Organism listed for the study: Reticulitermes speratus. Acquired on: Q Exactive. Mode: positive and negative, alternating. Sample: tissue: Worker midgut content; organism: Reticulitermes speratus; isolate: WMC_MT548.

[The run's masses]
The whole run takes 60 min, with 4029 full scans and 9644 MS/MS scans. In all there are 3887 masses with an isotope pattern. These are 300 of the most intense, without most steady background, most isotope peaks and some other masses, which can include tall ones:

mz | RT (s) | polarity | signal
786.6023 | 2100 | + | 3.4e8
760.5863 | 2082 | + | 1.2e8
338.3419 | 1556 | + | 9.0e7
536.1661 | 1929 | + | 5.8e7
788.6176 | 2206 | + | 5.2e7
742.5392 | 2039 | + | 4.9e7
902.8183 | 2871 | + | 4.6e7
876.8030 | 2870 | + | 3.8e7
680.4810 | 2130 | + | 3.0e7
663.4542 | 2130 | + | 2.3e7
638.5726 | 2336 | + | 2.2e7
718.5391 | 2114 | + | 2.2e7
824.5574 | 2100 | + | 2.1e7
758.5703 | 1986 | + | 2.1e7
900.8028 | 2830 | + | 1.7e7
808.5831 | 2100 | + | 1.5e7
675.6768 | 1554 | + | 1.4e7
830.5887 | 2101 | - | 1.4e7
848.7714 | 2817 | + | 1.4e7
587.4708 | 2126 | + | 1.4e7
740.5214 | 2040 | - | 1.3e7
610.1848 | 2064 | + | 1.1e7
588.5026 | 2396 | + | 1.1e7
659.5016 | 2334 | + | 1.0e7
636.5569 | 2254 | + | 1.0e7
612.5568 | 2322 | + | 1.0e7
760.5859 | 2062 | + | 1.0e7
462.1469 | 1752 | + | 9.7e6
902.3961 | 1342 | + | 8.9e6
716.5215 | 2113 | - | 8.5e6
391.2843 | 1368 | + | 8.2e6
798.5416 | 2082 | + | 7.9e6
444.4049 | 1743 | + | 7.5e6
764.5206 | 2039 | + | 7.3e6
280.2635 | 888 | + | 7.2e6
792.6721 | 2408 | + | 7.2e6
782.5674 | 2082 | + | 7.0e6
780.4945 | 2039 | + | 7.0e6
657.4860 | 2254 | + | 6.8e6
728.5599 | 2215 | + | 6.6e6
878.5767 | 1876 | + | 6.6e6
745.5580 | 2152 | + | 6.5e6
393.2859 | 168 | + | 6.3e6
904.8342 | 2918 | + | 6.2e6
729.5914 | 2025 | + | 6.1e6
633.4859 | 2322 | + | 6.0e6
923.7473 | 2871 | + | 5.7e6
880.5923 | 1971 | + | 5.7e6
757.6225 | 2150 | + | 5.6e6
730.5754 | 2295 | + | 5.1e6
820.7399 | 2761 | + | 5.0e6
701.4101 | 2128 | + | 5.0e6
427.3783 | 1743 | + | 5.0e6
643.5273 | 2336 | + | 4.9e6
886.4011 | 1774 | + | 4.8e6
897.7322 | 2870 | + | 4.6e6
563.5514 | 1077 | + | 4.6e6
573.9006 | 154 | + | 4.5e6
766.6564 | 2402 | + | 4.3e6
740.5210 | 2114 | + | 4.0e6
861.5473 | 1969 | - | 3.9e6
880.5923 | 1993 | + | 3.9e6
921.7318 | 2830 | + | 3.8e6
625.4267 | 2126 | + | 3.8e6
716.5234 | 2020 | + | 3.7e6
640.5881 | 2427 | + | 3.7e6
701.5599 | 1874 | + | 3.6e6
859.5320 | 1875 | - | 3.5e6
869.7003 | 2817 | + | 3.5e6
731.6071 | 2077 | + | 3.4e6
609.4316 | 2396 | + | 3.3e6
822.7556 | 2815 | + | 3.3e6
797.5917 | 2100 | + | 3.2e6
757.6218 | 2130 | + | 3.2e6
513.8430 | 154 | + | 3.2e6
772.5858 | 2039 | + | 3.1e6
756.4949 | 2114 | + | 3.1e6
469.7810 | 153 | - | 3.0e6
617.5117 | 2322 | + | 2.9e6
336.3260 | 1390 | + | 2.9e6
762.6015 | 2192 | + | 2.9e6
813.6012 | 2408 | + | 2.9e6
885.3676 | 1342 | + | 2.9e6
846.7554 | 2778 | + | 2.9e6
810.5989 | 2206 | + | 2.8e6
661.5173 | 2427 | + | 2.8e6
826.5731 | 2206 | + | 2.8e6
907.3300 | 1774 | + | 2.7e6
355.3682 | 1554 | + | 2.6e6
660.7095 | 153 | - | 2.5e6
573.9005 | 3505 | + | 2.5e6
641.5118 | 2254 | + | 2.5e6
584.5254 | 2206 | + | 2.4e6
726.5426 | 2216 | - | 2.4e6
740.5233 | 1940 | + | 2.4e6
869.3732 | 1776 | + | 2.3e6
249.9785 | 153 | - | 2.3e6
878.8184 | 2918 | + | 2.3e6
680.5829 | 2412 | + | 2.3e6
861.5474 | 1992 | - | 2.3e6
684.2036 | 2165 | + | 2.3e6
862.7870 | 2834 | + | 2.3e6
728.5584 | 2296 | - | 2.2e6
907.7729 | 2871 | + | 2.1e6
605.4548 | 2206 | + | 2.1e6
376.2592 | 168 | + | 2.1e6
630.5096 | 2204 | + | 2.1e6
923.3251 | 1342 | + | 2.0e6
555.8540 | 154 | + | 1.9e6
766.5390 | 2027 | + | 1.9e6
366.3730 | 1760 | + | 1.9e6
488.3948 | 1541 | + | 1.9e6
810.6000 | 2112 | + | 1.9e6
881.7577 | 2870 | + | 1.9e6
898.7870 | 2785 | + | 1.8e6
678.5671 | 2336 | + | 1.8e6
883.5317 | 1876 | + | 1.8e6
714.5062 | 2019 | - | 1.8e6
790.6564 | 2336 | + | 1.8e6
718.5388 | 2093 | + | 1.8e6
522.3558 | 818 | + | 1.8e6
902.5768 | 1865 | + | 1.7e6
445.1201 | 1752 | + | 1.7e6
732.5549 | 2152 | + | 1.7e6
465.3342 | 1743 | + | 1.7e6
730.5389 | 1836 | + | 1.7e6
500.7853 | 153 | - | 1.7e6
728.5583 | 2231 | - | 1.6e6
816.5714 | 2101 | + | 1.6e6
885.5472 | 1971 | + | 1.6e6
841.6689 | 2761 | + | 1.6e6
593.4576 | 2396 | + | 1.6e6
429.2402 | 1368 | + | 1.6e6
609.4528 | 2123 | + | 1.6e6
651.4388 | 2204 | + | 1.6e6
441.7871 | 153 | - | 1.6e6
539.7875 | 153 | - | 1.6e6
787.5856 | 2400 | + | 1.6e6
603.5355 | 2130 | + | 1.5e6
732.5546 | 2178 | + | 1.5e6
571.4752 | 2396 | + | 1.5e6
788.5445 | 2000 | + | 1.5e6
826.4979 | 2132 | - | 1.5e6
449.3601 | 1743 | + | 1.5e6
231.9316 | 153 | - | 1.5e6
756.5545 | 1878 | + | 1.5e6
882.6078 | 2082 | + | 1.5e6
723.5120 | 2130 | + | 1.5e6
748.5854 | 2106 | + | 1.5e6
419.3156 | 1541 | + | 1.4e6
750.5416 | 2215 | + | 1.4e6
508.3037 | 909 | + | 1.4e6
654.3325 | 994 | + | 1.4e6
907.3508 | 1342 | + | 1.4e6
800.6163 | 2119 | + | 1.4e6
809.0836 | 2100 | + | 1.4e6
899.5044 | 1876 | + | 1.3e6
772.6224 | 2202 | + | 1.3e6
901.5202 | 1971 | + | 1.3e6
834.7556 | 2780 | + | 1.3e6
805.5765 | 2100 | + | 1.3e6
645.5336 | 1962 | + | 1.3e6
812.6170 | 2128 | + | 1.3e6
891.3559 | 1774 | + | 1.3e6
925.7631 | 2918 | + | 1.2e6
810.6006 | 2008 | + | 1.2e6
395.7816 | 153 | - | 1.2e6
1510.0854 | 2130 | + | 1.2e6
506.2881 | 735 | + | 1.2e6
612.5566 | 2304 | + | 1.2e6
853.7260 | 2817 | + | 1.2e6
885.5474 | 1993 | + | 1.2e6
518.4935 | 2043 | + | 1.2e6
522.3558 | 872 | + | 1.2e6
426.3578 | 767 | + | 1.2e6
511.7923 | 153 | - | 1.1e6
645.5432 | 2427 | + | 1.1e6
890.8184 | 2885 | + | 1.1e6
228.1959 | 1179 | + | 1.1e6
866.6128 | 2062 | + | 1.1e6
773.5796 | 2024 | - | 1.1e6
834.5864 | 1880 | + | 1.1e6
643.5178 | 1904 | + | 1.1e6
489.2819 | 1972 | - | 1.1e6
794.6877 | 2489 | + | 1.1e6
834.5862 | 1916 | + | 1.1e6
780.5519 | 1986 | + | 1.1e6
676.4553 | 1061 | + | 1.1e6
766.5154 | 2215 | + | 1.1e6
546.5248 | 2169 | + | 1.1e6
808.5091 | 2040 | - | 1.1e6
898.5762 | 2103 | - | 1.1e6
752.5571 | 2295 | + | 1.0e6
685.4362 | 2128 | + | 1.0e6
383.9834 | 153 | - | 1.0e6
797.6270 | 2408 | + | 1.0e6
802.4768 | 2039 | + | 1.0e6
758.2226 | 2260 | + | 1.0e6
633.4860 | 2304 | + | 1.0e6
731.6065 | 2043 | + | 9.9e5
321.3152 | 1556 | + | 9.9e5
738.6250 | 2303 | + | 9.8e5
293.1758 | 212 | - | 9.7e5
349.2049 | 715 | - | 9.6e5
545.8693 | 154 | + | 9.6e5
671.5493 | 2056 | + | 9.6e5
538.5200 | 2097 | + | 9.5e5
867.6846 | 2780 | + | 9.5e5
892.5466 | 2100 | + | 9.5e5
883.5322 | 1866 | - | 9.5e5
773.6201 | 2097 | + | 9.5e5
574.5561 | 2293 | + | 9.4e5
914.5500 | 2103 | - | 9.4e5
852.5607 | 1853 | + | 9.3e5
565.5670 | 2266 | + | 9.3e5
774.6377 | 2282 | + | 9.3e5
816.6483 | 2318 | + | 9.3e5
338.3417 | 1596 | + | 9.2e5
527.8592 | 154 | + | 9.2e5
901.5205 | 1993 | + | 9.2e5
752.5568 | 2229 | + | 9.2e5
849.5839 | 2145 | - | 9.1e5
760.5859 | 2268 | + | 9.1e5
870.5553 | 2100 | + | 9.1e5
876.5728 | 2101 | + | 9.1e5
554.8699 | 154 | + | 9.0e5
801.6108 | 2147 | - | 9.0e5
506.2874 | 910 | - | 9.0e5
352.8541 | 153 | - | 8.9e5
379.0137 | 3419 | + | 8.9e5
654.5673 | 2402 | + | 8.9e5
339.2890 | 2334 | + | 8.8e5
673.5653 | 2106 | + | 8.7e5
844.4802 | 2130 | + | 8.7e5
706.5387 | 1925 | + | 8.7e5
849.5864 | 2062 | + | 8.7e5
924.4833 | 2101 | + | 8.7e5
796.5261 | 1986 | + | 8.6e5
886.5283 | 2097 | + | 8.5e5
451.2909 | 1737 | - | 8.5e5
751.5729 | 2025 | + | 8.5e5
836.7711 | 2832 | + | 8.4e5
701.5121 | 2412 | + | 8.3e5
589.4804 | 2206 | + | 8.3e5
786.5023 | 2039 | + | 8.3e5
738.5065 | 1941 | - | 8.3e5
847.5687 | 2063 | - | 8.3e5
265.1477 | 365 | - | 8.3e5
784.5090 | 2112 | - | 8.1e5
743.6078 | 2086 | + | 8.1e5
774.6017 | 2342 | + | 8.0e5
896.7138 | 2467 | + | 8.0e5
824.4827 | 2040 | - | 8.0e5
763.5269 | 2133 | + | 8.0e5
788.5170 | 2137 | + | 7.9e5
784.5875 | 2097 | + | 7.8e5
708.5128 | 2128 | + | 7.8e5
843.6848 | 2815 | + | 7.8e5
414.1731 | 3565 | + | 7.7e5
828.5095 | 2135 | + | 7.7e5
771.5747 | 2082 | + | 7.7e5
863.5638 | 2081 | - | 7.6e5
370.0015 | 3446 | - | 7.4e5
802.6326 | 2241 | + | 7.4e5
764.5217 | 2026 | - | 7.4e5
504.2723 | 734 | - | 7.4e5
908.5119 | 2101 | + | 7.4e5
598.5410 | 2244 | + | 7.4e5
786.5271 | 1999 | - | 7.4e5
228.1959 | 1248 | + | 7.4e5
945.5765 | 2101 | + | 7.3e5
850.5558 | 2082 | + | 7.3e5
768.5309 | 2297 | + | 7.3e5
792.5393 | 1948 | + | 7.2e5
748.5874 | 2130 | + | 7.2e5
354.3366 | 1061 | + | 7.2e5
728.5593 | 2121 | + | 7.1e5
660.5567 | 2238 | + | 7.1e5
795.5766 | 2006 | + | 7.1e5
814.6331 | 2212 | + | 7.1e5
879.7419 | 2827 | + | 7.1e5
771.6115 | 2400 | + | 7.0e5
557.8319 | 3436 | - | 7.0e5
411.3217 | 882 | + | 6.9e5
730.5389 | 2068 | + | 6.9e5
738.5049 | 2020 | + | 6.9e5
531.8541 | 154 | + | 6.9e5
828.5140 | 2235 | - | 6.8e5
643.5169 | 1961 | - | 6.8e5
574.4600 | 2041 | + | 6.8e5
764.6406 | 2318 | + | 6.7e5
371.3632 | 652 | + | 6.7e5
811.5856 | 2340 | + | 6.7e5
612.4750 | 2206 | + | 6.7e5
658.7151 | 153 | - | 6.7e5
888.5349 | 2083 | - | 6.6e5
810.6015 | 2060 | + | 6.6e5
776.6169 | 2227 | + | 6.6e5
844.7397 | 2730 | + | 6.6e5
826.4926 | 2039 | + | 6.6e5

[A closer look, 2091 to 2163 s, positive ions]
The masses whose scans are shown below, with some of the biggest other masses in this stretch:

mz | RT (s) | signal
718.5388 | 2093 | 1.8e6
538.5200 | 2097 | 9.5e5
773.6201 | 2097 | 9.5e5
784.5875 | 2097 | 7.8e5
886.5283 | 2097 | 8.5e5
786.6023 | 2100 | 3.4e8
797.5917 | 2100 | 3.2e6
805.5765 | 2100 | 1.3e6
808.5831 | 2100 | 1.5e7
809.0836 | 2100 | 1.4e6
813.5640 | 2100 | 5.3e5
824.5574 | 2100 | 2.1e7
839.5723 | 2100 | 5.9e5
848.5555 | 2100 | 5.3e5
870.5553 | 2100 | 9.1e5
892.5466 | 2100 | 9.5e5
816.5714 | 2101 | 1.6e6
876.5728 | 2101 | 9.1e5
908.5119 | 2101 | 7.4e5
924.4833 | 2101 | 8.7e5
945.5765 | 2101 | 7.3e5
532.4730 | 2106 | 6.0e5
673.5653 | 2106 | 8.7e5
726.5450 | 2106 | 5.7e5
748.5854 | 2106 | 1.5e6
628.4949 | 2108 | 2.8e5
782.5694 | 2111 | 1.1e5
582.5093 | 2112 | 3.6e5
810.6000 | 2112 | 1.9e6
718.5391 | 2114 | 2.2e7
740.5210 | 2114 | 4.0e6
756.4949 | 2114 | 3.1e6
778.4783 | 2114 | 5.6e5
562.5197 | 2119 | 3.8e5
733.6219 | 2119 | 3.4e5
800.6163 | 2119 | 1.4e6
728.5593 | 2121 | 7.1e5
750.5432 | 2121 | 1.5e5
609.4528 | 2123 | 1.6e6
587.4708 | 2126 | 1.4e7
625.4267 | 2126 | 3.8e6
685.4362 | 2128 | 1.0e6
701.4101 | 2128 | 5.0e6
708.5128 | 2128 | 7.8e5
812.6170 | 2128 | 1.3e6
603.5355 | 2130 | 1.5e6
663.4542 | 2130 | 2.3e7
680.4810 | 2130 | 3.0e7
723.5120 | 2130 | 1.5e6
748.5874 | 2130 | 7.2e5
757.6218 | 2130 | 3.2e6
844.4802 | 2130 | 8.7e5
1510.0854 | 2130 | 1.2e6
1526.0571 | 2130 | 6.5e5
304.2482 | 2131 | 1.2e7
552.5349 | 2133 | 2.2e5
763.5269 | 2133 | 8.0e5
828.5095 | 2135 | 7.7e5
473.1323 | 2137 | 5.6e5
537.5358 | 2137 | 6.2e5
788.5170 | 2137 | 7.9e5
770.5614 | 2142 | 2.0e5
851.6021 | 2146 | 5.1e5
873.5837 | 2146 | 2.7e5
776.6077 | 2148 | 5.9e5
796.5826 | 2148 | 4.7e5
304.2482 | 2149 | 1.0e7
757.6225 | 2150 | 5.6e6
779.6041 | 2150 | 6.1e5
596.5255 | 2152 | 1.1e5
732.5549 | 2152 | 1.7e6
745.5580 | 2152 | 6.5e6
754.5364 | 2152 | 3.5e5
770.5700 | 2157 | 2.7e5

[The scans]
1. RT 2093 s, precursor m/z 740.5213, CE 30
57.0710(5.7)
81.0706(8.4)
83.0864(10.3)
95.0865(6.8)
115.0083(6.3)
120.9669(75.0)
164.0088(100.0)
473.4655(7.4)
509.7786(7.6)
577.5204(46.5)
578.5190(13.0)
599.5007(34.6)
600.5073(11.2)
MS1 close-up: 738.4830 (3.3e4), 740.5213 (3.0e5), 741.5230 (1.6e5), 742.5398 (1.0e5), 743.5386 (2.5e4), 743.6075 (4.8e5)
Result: C39H76NNaO8P+; most likely C39H76NO8P as [M+Na]+. No structure assigned.
Annotated peaks:
m/z 577.5204 C37H69O4+
m/z 164.0088 C2H8NNaO4P+
m/z 95.0865 C7H11+
m/z 83.0864 C6H11+
m/z 81.0706 C6H9+
m/z 57.0710 C4H9+

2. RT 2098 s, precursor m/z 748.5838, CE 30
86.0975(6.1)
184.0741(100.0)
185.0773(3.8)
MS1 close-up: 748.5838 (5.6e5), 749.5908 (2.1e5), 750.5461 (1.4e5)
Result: Fragments are those of a phosphatidylcholine. Mass fits PC 33:0, C41H82NO8P, as [M+H]+.
Annotated peaks:
m/z 184.0741 C5H15NO4P+
m/z 86.0975 C5H12N+

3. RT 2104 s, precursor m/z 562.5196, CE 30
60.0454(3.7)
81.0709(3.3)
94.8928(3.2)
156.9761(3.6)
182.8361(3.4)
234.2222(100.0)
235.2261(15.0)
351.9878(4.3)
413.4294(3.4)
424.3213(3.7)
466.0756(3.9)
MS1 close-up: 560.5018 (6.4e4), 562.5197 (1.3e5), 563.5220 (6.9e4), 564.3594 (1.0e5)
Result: Tentatively the lipid Cer 36:3;O2 (C36H67NO3, [M+H]+).
Annotated peaks:
m/z 234.2222 C16H28N+

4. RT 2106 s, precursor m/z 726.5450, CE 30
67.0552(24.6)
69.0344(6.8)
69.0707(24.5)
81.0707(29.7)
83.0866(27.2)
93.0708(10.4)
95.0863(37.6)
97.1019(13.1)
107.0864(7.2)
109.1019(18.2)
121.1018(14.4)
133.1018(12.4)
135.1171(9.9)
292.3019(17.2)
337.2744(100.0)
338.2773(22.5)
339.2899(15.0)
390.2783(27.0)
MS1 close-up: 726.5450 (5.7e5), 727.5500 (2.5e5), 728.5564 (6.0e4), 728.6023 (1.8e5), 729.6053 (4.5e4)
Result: Composition C41H77NO7P+; not identified further.
Annotated peaks:
m/z 390.2783 C20H41NO4P+
m/z 339.2899 C21H39O3+
m/z 337.2744 C21H37O3+
m/z 135.1171 C10H15+
m/z 133.1018 C10H13+
m/z 121.1018 C9H13+
m/z 109.1019 C8H13+
m/z 107.0864 C8H11+
m/z 97.1019 C7H13+
m/z 95.0863 C7H11+
m/z 93.0708 C7H9+
m/z 83.0866 C6H11+
m/z 81.0707 C6H9+
m/z 69.0707 C5H9+
m/z 69.0344 C4H5O+
m/z 67.0552 C5H7+

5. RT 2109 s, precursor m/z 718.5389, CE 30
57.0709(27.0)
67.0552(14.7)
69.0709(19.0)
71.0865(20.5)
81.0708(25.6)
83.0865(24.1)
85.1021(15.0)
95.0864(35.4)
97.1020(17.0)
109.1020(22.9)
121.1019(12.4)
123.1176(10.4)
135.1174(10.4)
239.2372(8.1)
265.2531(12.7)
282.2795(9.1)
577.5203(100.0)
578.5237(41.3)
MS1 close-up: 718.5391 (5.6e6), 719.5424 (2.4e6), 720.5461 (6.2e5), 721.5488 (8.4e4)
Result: This mass peaks at the same time as that of scan 1, and together they fit one molecule, C39H76NO8P, as [M+Na]+ there and [M+H]+ here. PE 34:1, C39H76NO8P, [M+H]+; phosphatidylethanolamine by its class-specific fragments.
Annotated peaks:
m/z 577.5203 C37H69O4+
m/z 282.2795 C18H36NO+
m/z 265.2531 C18H33O+
m/z 239.2372 C16H31O+
m/z 135.1174 C10H15+
m/z 123.1176 C9H15+
m/z 121.1019 C9H13+
m/z 109.1020 C8H13+
m/z 97.1020 C7H13+
m/z 95.0864 C7H11+
m/z 85.1021 C6H13+
m/z 83.0865 C6H11+
m/z 81.0708 C6H9+
m/z 71.0865 C5H11+
m/z 69.0709 C5H9+
m/z 67.0552 C5H7+
m/z 57.0709 C4H9+

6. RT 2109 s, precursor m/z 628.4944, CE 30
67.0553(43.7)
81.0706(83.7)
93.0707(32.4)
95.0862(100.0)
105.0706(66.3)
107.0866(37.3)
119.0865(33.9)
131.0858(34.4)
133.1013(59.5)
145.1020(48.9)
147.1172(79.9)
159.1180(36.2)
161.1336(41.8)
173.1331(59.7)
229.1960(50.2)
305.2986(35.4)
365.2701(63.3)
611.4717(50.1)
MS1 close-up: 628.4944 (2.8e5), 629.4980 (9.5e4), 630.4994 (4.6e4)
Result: Tentative composition C39H66NO5+.
Annotated peaks:
m/z 365.2701 C22H37O4+
m/z 229.1960 C17H25+
m/z 173.1331 C13H17+
m/z 161.1336 C12H17+
m/z 159.1180 C12H15+
m/z 147.1172 C11H15+
m/z 145.1020 C11H13+
m/z 133.1013 C10H13+
m/z 131.0858 C10H11+
m/z 119.0865 C9H11+
m/z 107.0866 C8H11+
m/z 105.0706 C8H9+
m/z 95.0862 C7H11+
m/z 93.0707 C7H9+
m/z 81.0706 C6H9+
m/z 67.0553 C5H7+

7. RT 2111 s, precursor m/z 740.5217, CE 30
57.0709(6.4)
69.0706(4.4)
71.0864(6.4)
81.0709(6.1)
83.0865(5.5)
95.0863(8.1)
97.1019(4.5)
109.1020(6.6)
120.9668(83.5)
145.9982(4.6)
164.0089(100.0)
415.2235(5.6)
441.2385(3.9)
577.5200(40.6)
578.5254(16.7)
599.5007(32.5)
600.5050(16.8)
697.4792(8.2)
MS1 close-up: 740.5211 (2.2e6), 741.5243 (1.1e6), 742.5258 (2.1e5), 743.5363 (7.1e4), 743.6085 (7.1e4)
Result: Elutes with scan 5, and the two masses fit one molecule, C39H76NO8P, as [M+H]+ there and [M+Na]+ here. That would make the ion C39H76NNaO8P+.
Annotated peaks:
m/z 697.4792 C37H71NaO8P+ (loss of C2H5N)
m/z 577.5200 C37H69O4+
m/z 415.2235 C19H37NaO6P+
m/z 164.0089 C2H8NNaO4P+
m/z 145.9982 C2H6NNaO3P+
m/z 109.1020 C8H13+
m/z 97.1019 C7H13+
m/z 95.0863 C7H11+
m/z 83.0865 C6H11+
m/z 81.0709 C6H9+
m/z 71.0864 C5H11+
m/z 69.0706 C5H9+
m/z 57.0709 C4H9+

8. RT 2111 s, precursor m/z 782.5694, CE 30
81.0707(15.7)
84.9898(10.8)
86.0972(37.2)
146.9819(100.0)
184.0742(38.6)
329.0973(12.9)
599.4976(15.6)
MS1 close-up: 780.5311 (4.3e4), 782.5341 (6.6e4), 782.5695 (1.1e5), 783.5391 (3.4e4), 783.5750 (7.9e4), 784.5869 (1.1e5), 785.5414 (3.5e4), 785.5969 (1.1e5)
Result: C42H82NNaO8P+; most likely C42H82NO8P as [M+Na]+. No structure assigned. Likely class: Glycerophospholipids.
Annotated peaks:
m/z 146.9819 C2H5NaO4P+
m/z 86.0972 C5H12N+
m/z 84.9898 CH2NaO3+
m/z 81.0707 C6H9+

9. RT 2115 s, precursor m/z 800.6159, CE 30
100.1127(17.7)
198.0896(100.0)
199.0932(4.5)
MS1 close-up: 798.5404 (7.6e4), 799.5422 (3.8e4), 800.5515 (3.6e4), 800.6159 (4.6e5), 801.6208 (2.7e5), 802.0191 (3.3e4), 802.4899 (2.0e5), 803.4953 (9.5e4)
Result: [M]+ of C45H87NO8P; a weak lead is CCCCCCCCC=CCCCCCCCC(=O)OCC(COP(=O)(OC)OCC[N+](C)(C)C)OC(=O)CCCCCCCC=CCCCCCCCC or something close to it.
Annotated peaks:
m/z 198.0896 C6H17NO4P+
m/z 100.1127 C6H14N+

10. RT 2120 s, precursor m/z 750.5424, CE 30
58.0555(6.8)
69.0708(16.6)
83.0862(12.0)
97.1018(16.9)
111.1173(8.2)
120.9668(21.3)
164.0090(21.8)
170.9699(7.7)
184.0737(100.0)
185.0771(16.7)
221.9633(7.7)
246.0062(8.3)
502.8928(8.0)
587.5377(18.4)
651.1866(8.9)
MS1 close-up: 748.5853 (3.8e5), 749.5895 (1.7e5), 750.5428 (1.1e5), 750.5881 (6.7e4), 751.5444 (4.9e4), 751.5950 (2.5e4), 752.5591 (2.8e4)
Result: C43H77NO7P+; most likely C43H76NO7P as [M+H]+. No structure assigned. Likely class: Glycerophospholipids.
Annotated peaks:
m/z 184.0737 C5H15NO4P+
m/z 170.9699 C2H4O7P+
m/z 111.1173 C8H15+
m/z 97.1018 C7H13+
m/z 83.0862 C6H11+
m/z 69.0708 C5H9+

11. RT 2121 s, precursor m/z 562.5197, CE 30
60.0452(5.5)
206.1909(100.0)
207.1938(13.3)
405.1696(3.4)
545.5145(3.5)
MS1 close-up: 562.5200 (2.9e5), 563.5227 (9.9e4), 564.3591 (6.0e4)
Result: Tentatively the lipid Cer 36:3;O2 (C36H67NO3, [M+H]+).
Annotated peaks:
m/z 206.1909 C14H24N+
m/z 60.0452 C2H6NO+

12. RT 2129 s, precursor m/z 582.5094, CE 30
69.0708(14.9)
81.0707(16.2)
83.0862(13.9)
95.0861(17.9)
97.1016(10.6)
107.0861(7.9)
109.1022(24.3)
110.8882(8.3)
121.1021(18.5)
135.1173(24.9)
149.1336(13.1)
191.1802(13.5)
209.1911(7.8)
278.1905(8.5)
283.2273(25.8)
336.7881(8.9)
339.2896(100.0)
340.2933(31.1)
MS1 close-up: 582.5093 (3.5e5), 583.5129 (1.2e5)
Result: C35H68NO5+; most likely C35H64O5 as [M+NH4]+. No structure assigned.
Annotated peaks:
m/z 339.2896 C21H39O3+
m/z 283.2273 C17H31O3+
m/z 209.1911 C14H25O+
m/z 191.1802 C14H23+
m/z 149.1336 C11H17+
m/z 135.1173 C10H15+
m/z 121.1021 C9H13+
m/z 109.1022 C8H13+
m/z 107.0861 C8H11+
m/z 97.1016 C7H13+
m/z 95.0861 C7H11+
m/z 83.0862 C6H11+
m/z 81.0707 C6H9+
m/z 69.0708 C5H9+

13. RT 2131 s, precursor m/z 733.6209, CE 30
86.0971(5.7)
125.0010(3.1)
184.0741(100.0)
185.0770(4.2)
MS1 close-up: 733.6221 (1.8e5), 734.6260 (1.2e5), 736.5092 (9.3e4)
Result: sphingomyelin; SM 36:0;O2; C41H85N2O6P; [M+H]+.
Annotated peaks:
m/z 184.0741 C5H15NO4P+
m/z 86.0971 C5H12N+

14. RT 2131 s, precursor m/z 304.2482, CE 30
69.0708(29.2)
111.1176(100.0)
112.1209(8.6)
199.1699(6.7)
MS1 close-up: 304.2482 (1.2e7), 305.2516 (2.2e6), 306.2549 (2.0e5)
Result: [M+NH4]+ of C16H30O4, probably 2,2,4-Trimethyl-1,3-pentadienol diisobutyrate, CC(C)C(=O)OCC(C)(C)C(OC(=O)C(C)C)C(C)C. Likely class: Carboxylic acids and derivatives.
Annotated peaks:
m/z 199.1699 C12H23O2+
m/z 111.1176 C8H15+
m/z 69.0708 C5H9+
Chance of each structure for C16H30O4 [M+NH4]+:
87% 2,2,4-Trimethyl-1,3-pentadienol diisobutyrate, CC(C)C(=O)OCC(C)(C)C(OC(=O)C(C)C)C(C)C
4% (3-butanoyloxy-2,2,4-trimethylpentyl) butanoate, CCCC(=O)OCC(C)(C)C(OC(=O)CCC)C(C)C
9% something else

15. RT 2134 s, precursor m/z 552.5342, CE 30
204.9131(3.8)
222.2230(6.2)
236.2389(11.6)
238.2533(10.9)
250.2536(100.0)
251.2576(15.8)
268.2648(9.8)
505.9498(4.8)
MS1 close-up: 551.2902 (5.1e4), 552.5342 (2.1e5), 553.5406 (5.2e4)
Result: C35H70NO3+; most likely C35H69NO3 as [M+H]+. No structure assigned.
Annotated peaks:
m/z 268.2648 C17H34NO+
m/z 250.2536 C17H32N+
m/z 238.2533 C16H32N+
m/z 236.2389 C16H30N+
m/z 222.2230 C15H28N+

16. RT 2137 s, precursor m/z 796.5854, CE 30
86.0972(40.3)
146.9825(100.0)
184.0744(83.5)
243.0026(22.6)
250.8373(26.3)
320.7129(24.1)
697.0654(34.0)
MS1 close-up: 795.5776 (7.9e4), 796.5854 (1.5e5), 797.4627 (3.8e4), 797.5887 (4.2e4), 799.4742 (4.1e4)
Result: Tentative composition C45H83NO8P+. Much of the strong signal is not assigned to this ion.

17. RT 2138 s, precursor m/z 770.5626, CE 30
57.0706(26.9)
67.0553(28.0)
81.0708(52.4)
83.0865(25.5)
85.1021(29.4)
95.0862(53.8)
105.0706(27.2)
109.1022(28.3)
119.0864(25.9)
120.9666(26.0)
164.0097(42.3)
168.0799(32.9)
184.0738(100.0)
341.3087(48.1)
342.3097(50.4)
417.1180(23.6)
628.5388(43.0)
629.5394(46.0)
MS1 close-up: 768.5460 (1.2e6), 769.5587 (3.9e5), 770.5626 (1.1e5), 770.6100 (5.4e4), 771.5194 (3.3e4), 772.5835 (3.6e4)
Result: Not annotated.

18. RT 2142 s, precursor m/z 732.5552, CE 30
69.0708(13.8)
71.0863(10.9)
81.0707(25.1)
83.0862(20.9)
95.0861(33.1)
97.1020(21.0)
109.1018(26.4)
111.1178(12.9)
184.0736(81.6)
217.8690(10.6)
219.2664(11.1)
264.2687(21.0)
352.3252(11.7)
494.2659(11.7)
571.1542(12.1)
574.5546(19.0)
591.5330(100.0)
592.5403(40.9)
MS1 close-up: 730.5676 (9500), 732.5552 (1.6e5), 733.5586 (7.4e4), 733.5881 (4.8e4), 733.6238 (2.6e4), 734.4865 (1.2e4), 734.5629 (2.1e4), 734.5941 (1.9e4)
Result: Composition C40H79NO8P+; not identified further.
Annotated peaks:
m/z 264.2687 C18H34N+
m/z 184.0736 C5H15NO4P+
m/z 111.1178 C8H15+
m/z 109.1018 C8H13+
m/z 97.1020 C7H13+
m/z 95.0861 C7H11+
m/z 83.0862 C6H11+
m/z 81.0707 C6H9+
m/z 71.0863 C5H11+
m/z 69.0708 C5H9+

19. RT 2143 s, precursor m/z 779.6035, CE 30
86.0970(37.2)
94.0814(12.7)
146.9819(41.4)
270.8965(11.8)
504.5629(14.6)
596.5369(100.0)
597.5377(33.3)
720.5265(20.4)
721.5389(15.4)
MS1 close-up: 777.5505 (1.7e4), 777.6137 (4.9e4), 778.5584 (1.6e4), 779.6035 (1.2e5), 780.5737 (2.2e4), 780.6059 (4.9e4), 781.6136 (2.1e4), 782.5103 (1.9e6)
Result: Composition C43H85N2NaO6P+; not identified further.

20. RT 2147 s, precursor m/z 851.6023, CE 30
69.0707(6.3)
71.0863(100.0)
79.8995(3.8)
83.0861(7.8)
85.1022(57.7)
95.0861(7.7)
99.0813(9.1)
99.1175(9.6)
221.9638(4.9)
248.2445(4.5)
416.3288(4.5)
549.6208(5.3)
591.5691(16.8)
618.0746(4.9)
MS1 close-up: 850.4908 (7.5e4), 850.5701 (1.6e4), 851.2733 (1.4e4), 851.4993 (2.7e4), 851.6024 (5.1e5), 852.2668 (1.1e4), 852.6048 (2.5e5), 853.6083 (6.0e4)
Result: Unassigned.

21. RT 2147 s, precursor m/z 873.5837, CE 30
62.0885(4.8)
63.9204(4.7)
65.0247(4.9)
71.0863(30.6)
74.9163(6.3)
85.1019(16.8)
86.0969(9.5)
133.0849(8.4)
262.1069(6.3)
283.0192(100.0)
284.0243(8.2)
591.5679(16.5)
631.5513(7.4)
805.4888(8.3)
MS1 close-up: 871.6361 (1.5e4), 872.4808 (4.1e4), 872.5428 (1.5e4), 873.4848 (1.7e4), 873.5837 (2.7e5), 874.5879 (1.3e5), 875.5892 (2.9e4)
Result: No annotation.

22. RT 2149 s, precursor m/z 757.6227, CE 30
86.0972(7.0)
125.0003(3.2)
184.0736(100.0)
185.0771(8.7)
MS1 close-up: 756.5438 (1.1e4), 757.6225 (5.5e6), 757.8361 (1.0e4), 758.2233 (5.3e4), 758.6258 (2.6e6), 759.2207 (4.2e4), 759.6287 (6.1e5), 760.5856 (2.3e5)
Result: [M+H]+ of SM 38:2;O2, C43H85N2O6P (rule-based lipid annotation). Only the total of carbons and double bonds is known.
Annotated peaks:
m/z 184.0736 C5H15NO4P+
m/z 86.0972 C5H12N+

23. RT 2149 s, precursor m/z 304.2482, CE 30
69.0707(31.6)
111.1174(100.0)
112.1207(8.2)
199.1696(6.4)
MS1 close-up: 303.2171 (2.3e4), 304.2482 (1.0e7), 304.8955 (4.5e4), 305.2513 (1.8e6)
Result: [M+NH4]+ of C16H30O4, probably 2,2,4-Trimethyl-1,3-pentadienol diisobutyrate, CC(C)C(=O)OCC(C)(C)C(OC(=O)C(C)C)C(C)C. Likely class: Carboxylic acids and derivatives.
Annotated peaks:
m/z 199.1696 C12H23O2+
m/z 111.1174 C8H15+
m/z 69.0707 C5H9+
Chance of each structure for C16H30O4 [M+NH4]+:
87% 2,2,4-Trimethyl-1,3-pentadienol diisobutyrate, CC(C)C(=O)OCC(C)(C)C(OC(=O)C(C)C)C(C)C
4% (3-butanoyloxy-2,2,4-trimethylpentyl) butanoate, CCCC(=O)OCC(C)(C)C(OC(=O)CCC)C(C)C
9% something else

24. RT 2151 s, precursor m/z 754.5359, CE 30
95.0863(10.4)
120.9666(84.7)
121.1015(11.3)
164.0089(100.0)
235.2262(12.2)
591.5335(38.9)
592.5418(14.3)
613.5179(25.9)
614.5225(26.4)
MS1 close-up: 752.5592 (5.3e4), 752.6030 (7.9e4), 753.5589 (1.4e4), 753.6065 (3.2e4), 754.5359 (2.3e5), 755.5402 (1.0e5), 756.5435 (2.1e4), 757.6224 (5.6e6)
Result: C40H78NNaO8P+; most likely C40H78NO8P as [M+Na]+. No structure assigned.
Annotated peaks:
m/z 613.5179 C38H70NaO4+
m/z 591.5335 C36H72NaO4+
m/z 164.0089 C2H8NNaO4P+
m/z 121.1015 C9H13+
m/z 95.0863 C7H11+

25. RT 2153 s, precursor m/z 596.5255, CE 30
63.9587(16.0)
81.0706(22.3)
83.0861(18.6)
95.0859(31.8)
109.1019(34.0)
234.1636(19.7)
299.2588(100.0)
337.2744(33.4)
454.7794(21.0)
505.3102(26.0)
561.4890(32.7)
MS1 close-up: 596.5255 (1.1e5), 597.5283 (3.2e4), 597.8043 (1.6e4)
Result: Level 3: DG 15:0_18:2 | C36H66O5 | [M+NH4]+.
Annotated peaks:
m/z 561.4890 C36H65O4+ (loss of H2O + NH3)
m/z 337.2744 C21H37O3+
m/z 299.2588 C18H35O3+
m/z 109.1019 C8H13+
m/z 95.0859 C7H11+
m/z 83.0861 C6H11+
m/z 81.0706 C6H9+

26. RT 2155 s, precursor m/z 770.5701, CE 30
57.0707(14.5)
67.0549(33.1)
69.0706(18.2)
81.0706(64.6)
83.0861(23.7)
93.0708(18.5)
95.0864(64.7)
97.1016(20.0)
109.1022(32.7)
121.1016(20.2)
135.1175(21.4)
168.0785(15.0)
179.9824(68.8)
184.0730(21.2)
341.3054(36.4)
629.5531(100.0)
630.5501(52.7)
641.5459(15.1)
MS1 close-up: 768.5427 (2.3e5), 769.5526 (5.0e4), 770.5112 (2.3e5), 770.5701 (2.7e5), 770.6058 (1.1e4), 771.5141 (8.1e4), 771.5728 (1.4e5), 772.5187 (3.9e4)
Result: Composition C43H81NO8P+; not identified further.
Annotated peaks:
m/z 629.5531 C41H73O4+
m/z 341.3054 C21H41O3+
m/z 184.0730 C5H15NO4P+
m/z 168.0785 C5H15NO3P+
m/z 135.1175 C10H15+
m/z 121.1016 C9H13+
m/z 109.1022 C8H13+
m/z 97.1016 C7H13+
m/z 95.0864 C7H11+
m/z 93.0708 C7H9+
m/z 83.0861 C6H11+
m/z 81.0706 C6H9+
m/z 69.0706 C5H9+
m/z 67.0549 C5H7+
m/z 57.0707 C4H9+

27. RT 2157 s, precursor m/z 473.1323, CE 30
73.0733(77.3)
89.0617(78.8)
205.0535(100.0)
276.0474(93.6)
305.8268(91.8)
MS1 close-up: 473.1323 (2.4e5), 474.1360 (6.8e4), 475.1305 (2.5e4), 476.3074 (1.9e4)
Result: Tentative composition C21H26KN2O8+. Another ion of the same compound would help confirm this. Much of the strong signal is not assigned to this ion.

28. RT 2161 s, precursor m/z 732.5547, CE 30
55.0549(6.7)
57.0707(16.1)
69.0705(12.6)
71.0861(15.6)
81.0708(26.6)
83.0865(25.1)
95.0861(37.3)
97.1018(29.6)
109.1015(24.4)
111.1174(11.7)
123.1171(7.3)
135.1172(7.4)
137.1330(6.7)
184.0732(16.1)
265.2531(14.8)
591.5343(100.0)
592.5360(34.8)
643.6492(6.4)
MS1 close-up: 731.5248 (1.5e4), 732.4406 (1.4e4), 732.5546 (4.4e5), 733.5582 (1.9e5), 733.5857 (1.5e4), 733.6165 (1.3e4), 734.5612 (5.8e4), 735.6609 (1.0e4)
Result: Comes out with scan 24, and together they fit one molecule, C40H78NO8P, as [M+Na]+ there and [M+H]+ here. The ion is then C40H79NO8P+.
Annotated peaks:
m/z 265.2531 C18H33O+
m/z 184.0732 C5H15NO4P+
m/z 137.1330 C10H17+
m/z 135.1172 C10H15+
m/z 123.1171 C9H15+
m/z 111.1174 C8H15+
m/z 109.1015 C8H13+
m/z 97.1018 C7H13+
m/z 95.0861 C7H11+
m/z 83.0865 C6H11+
m/z 81.0708 C6H9+
m/z 71.0861 C5H11+
m/z 69.0705 C5H9+
m/z 57.0707 C4H9+
m/z 55.0549 C4H7+

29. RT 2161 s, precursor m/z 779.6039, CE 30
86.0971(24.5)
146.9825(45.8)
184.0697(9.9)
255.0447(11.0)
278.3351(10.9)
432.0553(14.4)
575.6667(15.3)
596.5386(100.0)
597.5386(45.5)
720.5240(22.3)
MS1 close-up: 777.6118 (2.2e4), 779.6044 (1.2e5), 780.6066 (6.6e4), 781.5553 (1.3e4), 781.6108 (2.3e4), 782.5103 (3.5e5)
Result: This mass peaks at the same time as that of scan 22, and together they fit one molecule, C43H85N2O6P, as [M+H]+ there and [M+Na]+ here. The ion is then C43H85N2NaO6P+.
Annotated peaks:
m/z 596.5386 C38H71NNaO2+
m/z 146.9825 C2H5NaO4P+
m/z 86.0971 C5H12N+

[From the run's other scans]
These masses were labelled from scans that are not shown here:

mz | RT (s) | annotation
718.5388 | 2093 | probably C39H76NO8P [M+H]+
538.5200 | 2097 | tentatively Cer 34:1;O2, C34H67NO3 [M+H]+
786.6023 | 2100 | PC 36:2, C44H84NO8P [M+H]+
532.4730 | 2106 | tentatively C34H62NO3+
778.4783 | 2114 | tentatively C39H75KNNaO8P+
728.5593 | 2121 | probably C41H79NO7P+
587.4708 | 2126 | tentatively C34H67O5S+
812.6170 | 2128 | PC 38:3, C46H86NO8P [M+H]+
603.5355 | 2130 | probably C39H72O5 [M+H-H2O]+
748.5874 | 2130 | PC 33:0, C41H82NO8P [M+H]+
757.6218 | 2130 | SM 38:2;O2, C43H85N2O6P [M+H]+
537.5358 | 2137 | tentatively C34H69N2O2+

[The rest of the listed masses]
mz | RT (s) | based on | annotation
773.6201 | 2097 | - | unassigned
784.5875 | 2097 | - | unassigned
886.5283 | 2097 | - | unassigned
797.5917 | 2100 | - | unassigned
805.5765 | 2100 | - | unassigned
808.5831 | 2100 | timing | probably [M+Na]+ of the molecule that gives 786.6023 (PC 36:2)
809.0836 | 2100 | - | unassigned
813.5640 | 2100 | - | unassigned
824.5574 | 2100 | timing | probably [M+K]+ of the molecule that gives 786.6023 (PC 36:2)
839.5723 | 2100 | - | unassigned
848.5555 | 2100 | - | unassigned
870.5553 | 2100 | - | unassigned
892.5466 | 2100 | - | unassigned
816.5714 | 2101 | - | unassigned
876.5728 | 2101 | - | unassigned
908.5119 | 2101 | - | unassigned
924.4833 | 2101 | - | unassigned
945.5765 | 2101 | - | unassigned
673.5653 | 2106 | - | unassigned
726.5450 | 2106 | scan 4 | C41H77NO7P+
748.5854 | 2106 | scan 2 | PC 33:0, C41H82NO8P [M+H]+
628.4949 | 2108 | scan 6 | tentatively C39H66NO5+
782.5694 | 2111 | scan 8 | probably C42H82NO8P [M+Na]+
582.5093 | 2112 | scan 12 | probably C35H64O5 [M+NH4]+
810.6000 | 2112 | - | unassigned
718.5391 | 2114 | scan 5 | PE 34:1, C39H76NO8P [M+H]+
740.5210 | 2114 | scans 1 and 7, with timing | probably [M+Na]+ of the molecule that gives 718.5391 (PE 34:1)
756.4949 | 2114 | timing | probably [M+K]+ of the molecule that gives 718.5391 (PE 34:1)
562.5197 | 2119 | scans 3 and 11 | tentatively Cer 36:3;O2, C36H67NO3 [M+H]+
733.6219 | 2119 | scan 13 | SM 36:0;O2, C41H85N2O6P [M+H]+
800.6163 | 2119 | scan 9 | tentatively CCCCCCCCC=CCCCCCCCC(=O)OCC(COP(=O)(OC)OCC[N+](C)(C)C)OC(=O)CCCCCCCC=CCCCCCCCC or an isomer, C45H87NO8P [M]+
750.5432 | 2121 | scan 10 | probably C43H76NO7P [M+H]+
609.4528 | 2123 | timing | probably [M+Na]+ of the molecule that gives 587.4708 (tentatively C34H66O5S)
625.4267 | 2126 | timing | probably [M+K]+ of the molecule that gives 587.4708 (tentatively C34H66O5S)
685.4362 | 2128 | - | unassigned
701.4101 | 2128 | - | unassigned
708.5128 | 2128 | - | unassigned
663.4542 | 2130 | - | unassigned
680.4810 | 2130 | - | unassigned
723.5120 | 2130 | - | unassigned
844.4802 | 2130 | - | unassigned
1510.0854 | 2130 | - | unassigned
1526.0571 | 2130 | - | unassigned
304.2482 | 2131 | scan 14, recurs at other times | likely 2,2,4-Trimethyl-1,3-pentadienol diisobutyrate, C16H30O4 [M+NH4]+, usually a lab contaminant (perhaps background, or a peak's tail)
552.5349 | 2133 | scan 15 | probably C35H69NO3 [M+H]+
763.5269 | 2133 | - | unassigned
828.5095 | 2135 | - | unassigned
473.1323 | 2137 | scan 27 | tentatively C21H26KN2O8+ (the spectrum may be mixed)
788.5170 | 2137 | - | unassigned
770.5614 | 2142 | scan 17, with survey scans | probably an isotope peak of 769.5581
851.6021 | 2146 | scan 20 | unassigned
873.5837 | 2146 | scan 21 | unassigned
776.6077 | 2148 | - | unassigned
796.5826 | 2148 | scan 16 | tentatively C45H83NO8P+ (the spectrum may be mixed)
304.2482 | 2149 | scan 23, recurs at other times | likely 2,2,4-Trimethyl-1,3-pentadienol diisobutyrate, C16H30O4 [M+NH4]+, usually a lab contaminant (perhaps background, or a peak's tail)
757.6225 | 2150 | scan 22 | SM 38:2;O2, C43H85N2O6P [M+H]+
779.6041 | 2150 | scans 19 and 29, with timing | probably [M+Na]+ of the molecule that gives 757.6225 (SM 38:2;O2)
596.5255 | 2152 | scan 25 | DG 15:0_18:2, C36H66O5 [M+NH4]+
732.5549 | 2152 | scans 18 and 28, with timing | probably [M+H]+ of the molecule that gives 754.5364 (C40H78NO8P)
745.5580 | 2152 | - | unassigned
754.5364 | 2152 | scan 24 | probably C40H78NO8P [M+Na]+
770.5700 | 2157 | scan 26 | C43H81NO8P+

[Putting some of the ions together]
- At 2100 s, 3 masses probably come from one molecule, PC 36:2 (C44H84NO8P): 786.6023 [M+H]+, 808.5831 [M+Na]+ and 824.5574 [M+K]+.
- At 2114 s, 3 masses probably come from one molecule, PE 34:1 (C39H76NO8P): 718.5391 [M+H]+, 740.5210 [M+Na]+ and 756.4949 [M+K]+.
- At 2126 s, 3 masses probably come from one molecule, C34H66O5S: 587.4708 [M+H]+, 609.4528 [M+Na]+ and 625.4267 [M+K]+.
- At 2150 s, 2 masses probably come from one molecule, SM 38:2;O2 (C43H85N2O6P): 757.6225 [M+H]+ and 779.6041 [M+Na]+.
- At 2152 s, 2 masses probably come from one molecule, C40H78NO8P: 754.5364 [M+Na]+ and 732.5549 [M+H]+.